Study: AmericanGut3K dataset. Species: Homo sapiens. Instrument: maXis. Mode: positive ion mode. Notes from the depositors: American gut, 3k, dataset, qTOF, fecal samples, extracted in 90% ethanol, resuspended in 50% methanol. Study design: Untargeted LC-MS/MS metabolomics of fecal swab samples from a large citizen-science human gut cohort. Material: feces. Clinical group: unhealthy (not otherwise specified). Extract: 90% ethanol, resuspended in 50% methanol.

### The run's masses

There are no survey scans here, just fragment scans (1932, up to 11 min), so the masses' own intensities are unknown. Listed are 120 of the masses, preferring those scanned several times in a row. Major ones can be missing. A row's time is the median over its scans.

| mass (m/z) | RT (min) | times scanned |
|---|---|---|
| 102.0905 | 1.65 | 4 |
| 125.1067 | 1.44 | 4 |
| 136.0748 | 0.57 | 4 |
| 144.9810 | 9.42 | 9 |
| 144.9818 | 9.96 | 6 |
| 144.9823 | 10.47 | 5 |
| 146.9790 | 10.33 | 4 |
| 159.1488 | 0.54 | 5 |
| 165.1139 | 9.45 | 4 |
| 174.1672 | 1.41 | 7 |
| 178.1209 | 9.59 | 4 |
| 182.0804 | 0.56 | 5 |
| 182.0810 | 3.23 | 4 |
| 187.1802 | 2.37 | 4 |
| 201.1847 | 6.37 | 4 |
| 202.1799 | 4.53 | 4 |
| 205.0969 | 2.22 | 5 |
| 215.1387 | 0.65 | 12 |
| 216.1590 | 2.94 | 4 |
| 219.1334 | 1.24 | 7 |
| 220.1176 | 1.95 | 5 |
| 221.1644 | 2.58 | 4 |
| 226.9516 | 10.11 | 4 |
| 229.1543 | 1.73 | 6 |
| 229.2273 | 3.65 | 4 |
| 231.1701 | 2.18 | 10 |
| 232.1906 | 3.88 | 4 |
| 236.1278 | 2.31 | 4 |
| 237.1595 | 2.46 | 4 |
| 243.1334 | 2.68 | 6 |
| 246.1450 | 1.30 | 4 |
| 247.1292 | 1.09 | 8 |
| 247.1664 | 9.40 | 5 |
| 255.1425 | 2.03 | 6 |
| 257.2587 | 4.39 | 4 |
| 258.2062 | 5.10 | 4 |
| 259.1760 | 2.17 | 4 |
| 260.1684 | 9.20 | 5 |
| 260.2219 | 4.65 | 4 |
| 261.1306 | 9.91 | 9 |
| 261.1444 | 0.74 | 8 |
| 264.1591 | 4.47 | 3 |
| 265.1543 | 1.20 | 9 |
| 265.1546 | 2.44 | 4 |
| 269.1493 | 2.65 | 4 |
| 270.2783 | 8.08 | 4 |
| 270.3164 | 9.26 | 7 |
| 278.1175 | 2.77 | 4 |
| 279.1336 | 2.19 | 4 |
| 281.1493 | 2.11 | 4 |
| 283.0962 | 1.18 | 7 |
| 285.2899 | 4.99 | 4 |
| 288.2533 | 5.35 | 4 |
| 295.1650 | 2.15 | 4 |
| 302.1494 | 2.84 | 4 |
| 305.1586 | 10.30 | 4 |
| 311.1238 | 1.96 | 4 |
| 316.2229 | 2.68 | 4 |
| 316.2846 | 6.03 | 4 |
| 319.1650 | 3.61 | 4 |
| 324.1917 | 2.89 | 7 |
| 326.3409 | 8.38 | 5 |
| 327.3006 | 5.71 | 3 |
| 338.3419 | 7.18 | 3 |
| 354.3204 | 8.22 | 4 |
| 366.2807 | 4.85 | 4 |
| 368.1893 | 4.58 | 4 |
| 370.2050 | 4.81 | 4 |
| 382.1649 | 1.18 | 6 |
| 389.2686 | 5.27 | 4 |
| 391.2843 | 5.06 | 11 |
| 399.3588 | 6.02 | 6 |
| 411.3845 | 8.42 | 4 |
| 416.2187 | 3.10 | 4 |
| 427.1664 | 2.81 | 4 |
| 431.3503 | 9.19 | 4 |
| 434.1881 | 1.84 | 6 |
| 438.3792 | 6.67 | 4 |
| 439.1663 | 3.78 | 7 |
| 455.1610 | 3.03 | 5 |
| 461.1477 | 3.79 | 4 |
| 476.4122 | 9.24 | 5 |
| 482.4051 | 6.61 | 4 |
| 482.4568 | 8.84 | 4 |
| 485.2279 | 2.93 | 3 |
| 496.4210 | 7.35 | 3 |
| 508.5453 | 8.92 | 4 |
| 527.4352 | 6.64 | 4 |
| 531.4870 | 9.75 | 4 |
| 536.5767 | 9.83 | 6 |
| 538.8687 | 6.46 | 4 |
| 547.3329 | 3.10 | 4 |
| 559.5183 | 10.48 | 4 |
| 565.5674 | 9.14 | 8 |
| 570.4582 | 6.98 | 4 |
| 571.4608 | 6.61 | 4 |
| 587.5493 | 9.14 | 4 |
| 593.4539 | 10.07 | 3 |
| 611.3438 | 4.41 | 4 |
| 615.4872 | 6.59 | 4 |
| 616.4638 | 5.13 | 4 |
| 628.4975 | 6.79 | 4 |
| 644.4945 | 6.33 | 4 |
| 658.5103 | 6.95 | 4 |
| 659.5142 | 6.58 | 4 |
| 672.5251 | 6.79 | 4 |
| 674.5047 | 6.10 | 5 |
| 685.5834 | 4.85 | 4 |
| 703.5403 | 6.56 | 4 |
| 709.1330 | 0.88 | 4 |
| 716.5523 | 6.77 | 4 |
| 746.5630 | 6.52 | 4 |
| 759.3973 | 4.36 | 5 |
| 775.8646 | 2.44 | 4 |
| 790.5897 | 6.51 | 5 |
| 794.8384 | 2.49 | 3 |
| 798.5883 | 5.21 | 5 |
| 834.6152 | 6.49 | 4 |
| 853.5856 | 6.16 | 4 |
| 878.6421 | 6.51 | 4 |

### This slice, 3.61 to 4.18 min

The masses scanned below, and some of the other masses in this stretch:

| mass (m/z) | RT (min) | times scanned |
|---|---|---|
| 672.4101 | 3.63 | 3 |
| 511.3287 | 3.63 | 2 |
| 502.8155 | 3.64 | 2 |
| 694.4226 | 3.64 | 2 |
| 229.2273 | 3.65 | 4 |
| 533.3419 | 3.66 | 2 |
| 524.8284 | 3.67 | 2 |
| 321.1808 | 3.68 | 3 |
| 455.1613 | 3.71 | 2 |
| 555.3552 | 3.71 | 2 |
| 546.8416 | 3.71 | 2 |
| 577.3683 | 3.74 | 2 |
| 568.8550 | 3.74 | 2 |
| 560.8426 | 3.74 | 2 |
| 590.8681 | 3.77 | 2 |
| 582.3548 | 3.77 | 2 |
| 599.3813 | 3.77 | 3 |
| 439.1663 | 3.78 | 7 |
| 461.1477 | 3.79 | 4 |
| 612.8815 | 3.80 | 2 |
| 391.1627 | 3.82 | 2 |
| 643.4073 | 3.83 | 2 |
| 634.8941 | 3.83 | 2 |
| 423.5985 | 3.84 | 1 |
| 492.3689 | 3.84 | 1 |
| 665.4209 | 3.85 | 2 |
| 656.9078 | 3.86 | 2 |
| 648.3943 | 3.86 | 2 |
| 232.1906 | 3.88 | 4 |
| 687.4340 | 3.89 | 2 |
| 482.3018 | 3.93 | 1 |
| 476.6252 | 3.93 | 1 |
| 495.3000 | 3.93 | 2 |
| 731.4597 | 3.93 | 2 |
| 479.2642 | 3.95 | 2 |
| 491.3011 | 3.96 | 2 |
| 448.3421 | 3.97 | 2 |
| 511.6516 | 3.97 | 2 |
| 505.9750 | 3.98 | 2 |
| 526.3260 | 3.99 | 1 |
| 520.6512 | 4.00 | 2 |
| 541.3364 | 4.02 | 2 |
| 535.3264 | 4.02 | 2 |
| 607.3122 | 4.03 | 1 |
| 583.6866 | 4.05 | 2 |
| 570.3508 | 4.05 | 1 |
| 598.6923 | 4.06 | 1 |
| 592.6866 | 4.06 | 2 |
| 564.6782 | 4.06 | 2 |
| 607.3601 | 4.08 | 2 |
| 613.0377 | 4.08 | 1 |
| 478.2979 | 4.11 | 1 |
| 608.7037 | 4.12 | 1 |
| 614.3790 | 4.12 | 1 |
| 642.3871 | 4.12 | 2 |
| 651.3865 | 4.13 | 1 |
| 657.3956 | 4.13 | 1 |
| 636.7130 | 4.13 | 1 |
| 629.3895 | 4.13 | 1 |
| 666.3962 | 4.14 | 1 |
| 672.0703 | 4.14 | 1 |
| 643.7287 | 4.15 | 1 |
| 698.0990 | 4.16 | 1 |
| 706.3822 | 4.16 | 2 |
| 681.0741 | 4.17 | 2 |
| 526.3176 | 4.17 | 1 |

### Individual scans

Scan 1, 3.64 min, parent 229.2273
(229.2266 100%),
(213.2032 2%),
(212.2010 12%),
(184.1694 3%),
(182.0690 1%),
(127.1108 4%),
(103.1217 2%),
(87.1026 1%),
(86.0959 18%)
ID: Ion C13H29N2O+, likely [M+H]+ of C13H28N2O; structure open. This scan alone may not settle the call.
Annotated peaks:
  m/z 229.2266 C13H29N2O+ (precursor)
  m/z 212.2010 C13H26NO+
  m/z 184.1694 C11H22NO+
  m/z 127.1108 C8H15O+
  m/z 103.1217 C5H15N2+
  m/z 86.0959 C5H12N+

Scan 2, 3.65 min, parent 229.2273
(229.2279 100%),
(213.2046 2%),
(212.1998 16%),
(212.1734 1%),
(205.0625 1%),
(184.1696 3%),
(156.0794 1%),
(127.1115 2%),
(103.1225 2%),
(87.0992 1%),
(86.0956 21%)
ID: Ion C13H29N2O+, likely [M+H]+ of C13H28N2O; structure open. This scan alone may not settle the call.
Annotated peaks:
  m/z 229.2279 C13H29N2O+ (precursor)
  m/z 212.1998 C13H26NO+
  m/z 184.1696 C11H22NO+
  m/z 127.1115 C8H15O+
  m/z 103.1225 C5H15N2+
  m/z 86.0956 C5H12N+

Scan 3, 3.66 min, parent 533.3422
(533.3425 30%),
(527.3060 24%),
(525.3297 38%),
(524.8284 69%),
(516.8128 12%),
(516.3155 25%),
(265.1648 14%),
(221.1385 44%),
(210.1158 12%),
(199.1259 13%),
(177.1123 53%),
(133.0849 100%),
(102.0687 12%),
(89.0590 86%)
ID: Precursor loses NH3 to 516.3155. Small ions: 89.0590 C4H9O2+. Often a marker: 89.0590 (polyethylene glycol unit); isomers are possible. Formula: undetermined. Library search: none.

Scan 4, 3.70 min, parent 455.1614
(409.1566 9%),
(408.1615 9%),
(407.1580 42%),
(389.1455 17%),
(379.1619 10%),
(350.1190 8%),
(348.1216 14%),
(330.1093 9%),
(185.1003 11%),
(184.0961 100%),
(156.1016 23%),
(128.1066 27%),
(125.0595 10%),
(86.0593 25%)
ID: Precursor loses CH4S to 407.1580. Small ions: 156.1016 C8H14NO2+, 125.0595 C7H9O2+, 86.0593 C4H8NO+. Formula: undetermined. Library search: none.

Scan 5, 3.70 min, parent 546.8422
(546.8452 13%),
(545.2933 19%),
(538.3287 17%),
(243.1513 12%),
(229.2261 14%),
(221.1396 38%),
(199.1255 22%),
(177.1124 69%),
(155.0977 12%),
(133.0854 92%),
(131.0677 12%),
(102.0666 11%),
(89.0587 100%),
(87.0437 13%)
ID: Small ions: 89.0587 C4H9O2+, 87.0437 C4H7O2+. Often a marker: 89.0587 (polyethylene glycol unit); isomers are possible. Formula: undetermined. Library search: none.

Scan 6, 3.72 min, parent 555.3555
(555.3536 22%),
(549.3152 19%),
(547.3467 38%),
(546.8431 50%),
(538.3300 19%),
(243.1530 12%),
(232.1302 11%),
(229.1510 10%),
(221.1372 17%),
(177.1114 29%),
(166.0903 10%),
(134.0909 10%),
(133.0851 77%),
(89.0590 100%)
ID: Precursor loses NH3 to 538.3300. Small ions: 89.0590 C4H9O2+. Often a marker: 89.0590 (polyethylene glycol unit); isomers are possible. Formula: undetermined. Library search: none.

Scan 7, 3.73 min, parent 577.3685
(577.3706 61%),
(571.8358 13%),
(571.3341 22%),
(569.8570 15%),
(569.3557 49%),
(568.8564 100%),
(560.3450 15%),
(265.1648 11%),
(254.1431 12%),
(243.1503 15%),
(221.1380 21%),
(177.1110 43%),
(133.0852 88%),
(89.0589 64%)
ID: Small ions: 89.0589 C4H9O2+. Often a marker: 89.0589 (polyethylene glycol unit); isomers are possible. Formula: undetermined. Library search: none.

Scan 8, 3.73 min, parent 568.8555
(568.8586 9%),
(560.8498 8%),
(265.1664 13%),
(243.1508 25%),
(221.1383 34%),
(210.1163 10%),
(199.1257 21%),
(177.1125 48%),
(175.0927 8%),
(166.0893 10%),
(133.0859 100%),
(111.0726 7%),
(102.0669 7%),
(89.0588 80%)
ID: Small ions: 133.0859 C6H13O3+, 89.0588 C4H9O2+. Often a marker: 133.0859 (polyethylene glycol unit), 89.0588 (polyethylene glycol unit); isomers are possible. Formula: undetermined. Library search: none.

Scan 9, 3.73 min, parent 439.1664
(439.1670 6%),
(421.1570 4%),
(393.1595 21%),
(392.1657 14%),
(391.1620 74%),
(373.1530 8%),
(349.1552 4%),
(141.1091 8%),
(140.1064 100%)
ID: Precursor loses CH2O2 to 393.1595, CH4S to 391.1620. Tentative formulas, best first: C24H24FN2O5+ 0.25. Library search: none.

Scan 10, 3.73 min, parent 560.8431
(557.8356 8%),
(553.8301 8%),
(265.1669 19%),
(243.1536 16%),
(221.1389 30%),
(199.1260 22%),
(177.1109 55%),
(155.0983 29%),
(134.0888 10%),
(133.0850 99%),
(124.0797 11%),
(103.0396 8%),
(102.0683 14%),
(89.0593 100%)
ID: Small ions: 103.0396 C4H7O3+, 89.0593 C4H9O2+. Often a marker: 89.0593 (polyethylene glycol unit); isomers are possible. Formula: undetermined. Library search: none.

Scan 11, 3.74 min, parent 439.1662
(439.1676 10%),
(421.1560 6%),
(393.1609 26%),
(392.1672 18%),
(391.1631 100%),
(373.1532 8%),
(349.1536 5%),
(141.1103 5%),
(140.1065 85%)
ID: Precursor loses CH2O2 to 393.1609, CH4S to 391.1631. Tentative formulas, best first: C17H32N2O7PS+ 0.10. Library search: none.

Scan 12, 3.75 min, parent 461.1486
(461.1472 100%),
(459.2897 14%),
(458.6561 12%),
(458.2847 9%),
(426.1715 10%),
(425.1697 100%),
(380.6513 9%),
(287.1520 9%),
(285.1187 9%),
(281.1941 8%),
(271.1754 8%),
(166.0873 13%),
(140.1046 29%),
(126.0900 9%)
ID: Ion C18H31ClN2NaO6S+, likely [M+Na]+ of C18H31ClN2O6S; structure open. Class: Carboxylic acids and derivatives. This scan alone may not settle the call.
Annotated peaks:
  m/z 461.1472 C18H31ClN2NaO6S+ (precursor)
  m/z 425.1697 C18H30N2NaO6S+
  m/z 140.1046 C6H15NNaO+
  m/z 126.0900 C7H12NO+

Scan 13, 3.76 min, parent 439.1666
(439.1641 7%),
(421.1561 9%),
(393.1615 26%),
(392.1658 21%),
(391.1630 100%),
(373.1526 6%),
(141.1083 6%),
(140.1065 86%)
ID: Elutes with scan 12, and together they fit one molecule, C18H31ClN2O6S, as [M+Na]+ there and [M+H]+ here. From this scan alone: Precursor loses CH2O2 to 393.1615, CH4S to 391.1630. Formula: undetermined. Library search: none.

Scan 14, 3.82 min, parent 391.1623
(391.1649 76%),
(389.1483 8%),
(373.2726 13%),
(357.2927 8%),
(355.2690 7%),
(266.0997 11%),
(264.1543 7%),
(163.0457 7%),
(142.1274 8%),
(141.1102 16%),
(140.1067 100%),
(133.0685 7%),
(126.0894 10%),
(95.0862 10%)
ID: Small ions: 140.1067 C8H14NO+, 95.0862 C7H11+. Formula: undetermined. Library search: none.

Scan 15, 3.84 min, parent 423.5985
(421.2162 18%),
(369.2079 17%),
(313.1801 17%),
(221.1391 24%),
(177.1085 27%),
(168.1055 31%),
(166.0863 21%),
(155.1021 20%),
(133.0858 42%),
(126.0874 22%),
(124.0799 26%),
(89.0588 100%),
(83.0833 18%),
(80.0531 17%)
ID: Small ions: 133.0858 C6H13O3+, 89.0588 C4H9O2+. Often a marker: 133.0858 (polyethylene glycol unit), 89.0588 (polyethylene glycol unit); isomers are possible. Formula: undetermined. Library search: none.

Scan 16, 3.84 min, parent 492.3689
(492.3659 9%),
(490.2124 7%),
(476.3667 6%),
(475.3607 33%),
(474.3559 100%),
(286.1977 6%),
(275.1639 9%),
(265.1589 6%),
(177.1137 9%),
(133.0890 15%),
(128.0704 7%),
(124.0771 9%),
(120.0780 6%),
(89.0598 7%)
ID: Best ion formula, uncertain: C29H50NO5+.
Annotated peaks:
  m/z 492.3659 C29H50NO5+ (precursor)
  m/z 474.3559 C29H48NO4+
  m/z 275.1639 C17H23O3+
  m/z 265.1589 C19H21O+
  m/z 133.0890 C9H11N+•
  m/z 128.0704 C6H10NO2+

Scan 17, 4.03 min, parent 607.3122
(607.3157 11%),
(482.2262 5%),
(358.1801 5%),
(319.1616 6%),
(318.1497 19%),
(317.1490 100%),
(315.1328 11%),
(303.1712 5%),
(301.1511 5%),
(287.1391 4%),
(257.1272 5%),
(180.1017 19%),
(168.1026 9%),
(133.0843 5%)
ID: Ion C33H43N4O7+, likely [M+H]+ of C33H42N4O7; structure open. Class: Tetrapyrroles and derivatives.
Annotated peaks:
  m/z 607.3157 C33H43N4O7+ (precursor)
  m/z 482.2262 C26H32N3O6+
  m/z 358.1801 C24H24NO2+
  m/z 317.1490 C17H21N2O4+
  m/z 315.1328 C17H19N2O4+
  m/z 287.1391 C16H19N2O3+
  m/z 257.1272 C15H17N2O2+
  m/z 180.1017 C10H14NO2+
Chance of each structure for C33H42N4O7 [M+H]+:
  C=CC1=C(C)C(Cc2[nH]c(Cc3[nH]c(C=C4NC(=O)C(C)C4CC)c(C)c3CCC(=O)O)c(CC(O)C(=O)O)c2C)NC1=O (0.08)
  C=CC1=C(C)C(Cc2[nH]c(Cc3[nH]c(C=C4NC(=O)C(C)C4CCO)c(C)c3CCC(=O)O)c(CCC(=O)O)c2C)NC1=O (0.04)
  C=CC1=C(C)C(Cc2[nH]c(Cc3[nH]c(C=C4NC(=O)C(C)C4C(C)O)c(C)c3CCC(=O)O)c(CCC(=O)O)c2C)NC1=O (0.04)
  CC=C1C(=O)NC(Cc2[nH]c(Cc3[nH]c(C=C4NC(=O)C(C)C4CC)c(C)c3CCC(=O)O)c(CCC(=O)O)c2C)C1=CO (0.03)
  not listed (0.81)

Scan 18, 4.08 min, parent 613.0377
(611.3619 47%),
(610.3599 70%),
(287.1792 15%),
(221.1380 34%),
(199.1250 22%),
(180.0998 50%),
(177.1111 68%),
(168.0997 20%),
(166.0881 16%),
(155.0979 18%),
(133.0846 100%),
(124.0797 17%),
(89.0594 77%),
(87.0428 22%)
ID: Small ions: 89.0594 C4H9O2+, 87.0428 C4H7O2+. Often a marker: 89.0594 (polyethylene glycol unit); isomers are possible. Formula: undetermined. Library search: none.

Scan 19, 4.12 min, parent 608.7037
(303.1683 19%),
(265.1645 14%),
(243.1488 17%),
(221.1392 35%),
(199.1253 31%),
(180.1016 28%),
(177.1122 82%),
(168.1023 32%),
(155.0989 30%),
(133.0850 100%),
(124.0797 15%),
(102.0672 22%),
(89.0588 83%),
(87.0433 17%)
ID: Small ions: 168.1023 C9H14NO2+, 89.0588 C4H9O2+, 87.0433 C4H7O2+. Often a marker: 89.0588 (polyethylene glycol unit); isomers are possible. Formula: undetermined. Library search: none.

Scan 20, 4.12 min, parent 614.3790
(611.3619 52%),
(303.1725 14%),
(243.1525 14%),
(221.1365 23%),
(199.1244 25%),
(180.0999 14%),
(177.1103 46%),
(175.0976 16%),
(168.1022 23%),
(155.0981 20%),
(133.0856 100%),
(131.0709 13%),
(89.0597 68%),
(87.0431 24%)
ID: Best ion formula, uncertain: C32H57NO8P+. This scan alone may not settle the call.
Annotated peaks:
  m/z 175.0976 C11H13NO+•
  m/z 168.1022 C9H14NO2+
  m/z 87.0431 C4H7O2+

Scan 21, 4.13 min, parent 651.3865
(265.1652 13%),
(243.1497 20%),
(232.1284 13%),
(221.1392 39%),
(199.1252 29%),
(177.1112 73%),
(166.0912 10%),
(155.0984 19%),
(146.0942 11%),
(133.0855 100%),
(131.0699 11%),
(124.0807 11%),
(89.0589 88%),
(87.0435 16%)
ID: Small ions: 89.0589 C4H9O2+, 87.0435 C4H7O2+. Often a marker: 89.0589 (polyethylene glycol unit); isomers are possible. Formula: undetermined. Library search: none.

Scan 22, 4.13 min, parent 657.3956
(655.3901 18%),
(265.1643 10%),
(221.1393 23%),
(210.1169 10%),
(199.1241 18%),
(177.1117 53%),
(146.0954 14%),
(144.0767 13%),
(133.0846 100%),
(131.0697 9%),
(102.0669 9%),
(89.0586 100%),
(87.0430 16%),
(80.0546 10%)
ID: Small ions: 146.0954 C10H12N+, 89.0586 C4H9O2+, 87.0430 C4H7O2+. Often a marker: 89.0586 (polyethylene glycol unit); isomers are possible. Formula: undetermined. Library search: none.

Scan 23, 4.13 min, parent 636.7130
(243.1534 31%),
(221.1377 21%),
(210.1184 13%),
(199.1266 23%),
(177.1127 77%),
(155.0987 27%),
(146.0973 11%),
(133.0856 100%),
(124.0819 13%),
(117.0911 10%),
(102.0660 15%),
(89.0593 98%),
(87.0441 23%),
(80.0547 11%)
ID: Small ions: 117.0911 C6H13O2+, 89.0593 C4H9O2+, 87.0441 C4H7O2+. Often a marker: 89.0593 (polyethylene glycol unit); isomers are possible. Formula: undetermined. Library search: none.

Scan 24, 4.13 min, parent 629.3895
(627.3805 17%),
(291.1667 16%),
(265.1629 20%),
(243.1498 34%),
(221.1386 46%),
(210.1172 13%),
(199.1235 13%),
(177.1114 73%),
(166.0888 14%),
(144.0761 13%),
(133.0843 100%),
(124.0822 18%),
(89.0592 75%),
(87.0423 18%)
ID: Small ions: 144.0761 C5H10N3O2+, 89.0592 C4H9O2+. Often a marker: 89.0592 (polyethylene glycol unit); isomers are possible. Formula: undetermined. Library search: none.

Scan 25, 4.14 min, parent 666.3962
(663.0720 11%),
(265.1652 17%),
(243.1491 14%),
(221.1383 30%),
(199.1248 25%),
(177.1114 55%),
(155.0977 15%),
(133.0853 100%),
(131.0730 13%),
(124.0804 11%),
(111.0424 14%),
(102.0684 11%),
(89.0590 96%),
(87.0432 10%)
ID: Small ions: 89.0590 C4H9O2+, 87.0432 C4H7O2+. Often a marker: 89.0590 (polyethylene glycol unit); isomers are possible. Formula: undetermined. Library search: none.

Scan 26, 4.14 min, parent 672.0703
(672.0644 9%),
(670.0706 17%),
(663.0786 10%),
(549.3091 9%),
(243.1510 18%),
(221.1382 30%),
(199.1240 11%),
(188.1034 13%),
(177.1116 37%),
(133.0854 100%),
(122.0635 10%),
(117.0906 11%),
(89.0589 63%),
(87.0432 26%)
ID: Small ions: 89.0589 C4H9O2+, 87.0432 C4H7O2+. Often a marker: 89.0589 (polyethylene glycol unit); isomers are possible. Formula: undetermined. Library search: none.

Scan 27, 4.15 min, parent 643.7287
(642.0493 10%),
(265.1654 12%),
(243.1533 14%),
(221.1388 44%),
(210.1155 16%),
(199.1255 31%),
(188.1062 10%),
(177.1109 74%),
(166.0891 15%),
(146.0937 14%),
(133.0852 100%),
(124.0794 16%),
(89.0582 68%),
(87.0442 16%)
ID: Small ions: 87.0442 C4H7O2+. Formula: undetermined. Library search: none.

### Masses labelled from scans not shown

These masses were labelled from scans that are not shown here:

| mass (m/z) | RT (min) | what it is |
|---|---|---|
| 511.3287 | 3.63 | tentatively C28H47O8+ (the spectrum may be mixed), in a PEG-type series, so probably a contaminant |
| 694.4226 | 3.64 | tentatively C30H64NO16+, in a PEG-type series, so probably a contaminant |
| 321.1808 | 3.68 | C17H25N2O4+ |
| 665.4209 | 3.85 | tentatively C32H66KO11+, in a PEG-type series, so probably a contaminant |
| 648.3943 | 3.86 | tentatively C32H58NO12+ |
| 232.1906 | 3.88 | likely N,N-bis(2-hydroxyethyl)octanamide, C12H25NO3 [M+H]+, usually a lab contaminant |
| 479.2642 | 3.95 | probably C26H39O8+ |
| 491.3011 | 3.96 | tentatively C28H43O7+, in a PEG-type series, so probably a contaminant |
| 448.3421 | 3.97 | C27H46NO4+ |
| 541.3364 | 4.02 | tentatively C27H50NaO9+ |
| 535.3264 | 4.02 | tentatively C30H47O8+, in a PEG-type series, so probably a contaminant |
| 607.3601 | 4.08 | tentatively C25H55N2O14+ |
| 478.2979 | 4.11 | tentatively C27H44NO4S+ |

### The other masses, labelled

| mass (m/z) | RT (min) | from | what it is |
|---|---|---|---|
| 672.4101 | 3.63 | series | probably a PEG-type polymer or detergent, in a series with steps of C2H4O |
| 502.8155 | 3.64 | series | probably a PEG-type polymer or detergent, in a series with steps of C2H4O |
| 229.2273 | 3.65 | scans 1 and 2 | probably C13H28N2O [M+H]+ |
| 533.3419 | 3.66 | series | probably a PEG-type polymer or detergent, in a series with steps of C2H4O |
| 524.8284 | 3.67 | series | probably a PEG-type polymer or detergent, in a series with steps of C2H4O |
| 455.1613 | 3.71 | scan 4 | unknown |
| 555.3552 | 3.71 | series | probably a PEG-type polymer or detergent, in a series with steps of C2H4O |
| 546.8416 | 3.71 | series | probably a PEG-type polymer or detergent, in a series with steps of C2H4O |
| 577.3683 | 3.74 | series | probably a PEG-type polymer or detergent, in a series with steps of C2H4O |
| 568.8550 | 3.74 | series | probably a PEG-type polymer or detergent, in a series with steps of C2H4O |
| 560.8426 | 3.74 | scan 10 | unknown |
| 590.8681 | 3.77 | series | probably a PEG-type polymer or detergent, in a series with steps of C2H4O |
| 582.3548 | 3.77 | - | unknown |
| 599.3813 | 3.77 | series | probably a PEG-type polymer or detergent, in a series with steps of C2H4O |
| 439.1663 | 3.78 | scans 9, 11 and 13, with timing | probably [M+H]+ of the molecule that gives 461.1477 (C18H31ClN2O6S) |
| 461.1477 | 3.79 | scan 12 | probably C18H31ClN2O6S [M+Na]+ |
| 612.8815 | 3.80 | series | probably a PEG-type polymer or detergent, in a series with steps of C2H4O |
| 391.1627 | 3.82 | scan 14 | unknown |
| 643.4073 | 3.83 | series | probably a PEG-type polymer or detergent, in a series with steps of C2H4O |
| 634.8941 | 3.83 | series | probably a PEG-type polymer or detergent, in a series with steps of C2H4O |
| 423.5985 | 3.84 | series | probably a PEG-type polymer or detergent, in a series with steps of C2H4O |
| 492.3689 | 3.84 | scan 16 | tentatively C29H50NO5+ |
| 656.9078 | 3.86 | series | probably a PEG-type polymer or detergent, in a series with steps of C2H4O |
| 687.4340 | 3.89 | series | probably a PEG-type polymer or detergent, in a series with steps of C2H4O |
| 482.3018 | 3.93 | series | probably a PEG-type polymer or detergent, in a series with steps of C2H4O |
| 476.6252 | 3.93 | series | probably a PEG-type polymer or detergent, in a series with steps of C2H4O |
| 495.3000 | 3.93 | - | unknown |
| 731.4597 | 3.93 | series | probably a PEG-type polymer or detergent, in a series with steps of C2H4O |
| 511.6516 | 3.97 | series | probably a PEG-type polymer or detergent, in a series with steps of C2H4O |
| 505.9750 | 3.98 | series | probably a PEG-type polymer or detergent, in a series with steps of C2H4O |
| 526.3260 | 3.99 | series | probably a PEG-type polymer or detergent, in a series with steps of C2H4O |
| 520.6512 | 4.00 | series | probably a PEG-type polymer or detergent, in a series with steps of C2H4O |
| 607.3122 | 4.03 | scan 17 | probably C33H42N4O7 [M+H]+ |
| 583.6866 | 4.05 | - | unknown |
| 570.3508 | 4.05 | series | probably a PEG-type polymer or detergent, in a series with steps of C2H4O |
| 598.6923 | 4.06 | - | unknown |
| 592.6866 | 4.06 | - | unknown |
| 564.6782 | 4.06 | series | probably a PEG-type polymer or detergent, in a series with steps of C2H4O |
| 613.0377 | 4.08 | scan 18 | unknown |
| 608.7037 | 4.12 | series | probably a PEG-type polymer or detergent, in a series with steps of C2H4O |
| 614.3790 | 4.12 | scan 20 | tentatively C32H57NO8P+, in a PEG-type series, so probably a contaminant |
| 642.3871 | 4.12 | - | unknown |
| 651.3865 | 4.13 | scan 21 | unknown |
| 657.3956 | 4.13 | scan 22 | unknown |
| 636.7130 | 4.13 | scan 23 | unknown |
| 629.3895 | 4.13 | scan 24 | unknown |
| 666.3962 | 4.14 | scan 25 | unknown |
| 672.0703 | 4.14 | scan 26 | unknown |
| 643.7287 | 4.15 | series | probably a PEG-type polymer or detergent, in a series with steps of C2H4O |
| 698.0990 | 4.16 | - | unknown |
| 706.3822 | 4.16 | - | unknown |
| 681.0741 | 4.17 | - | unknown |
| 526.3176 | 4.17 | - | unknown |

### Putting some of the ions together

- At 3.79 min, 2 masses probably come from one molecule, C18H31ClN2O6S: 461.1477 [M+Na]+ and 439.1663 [M+H]+.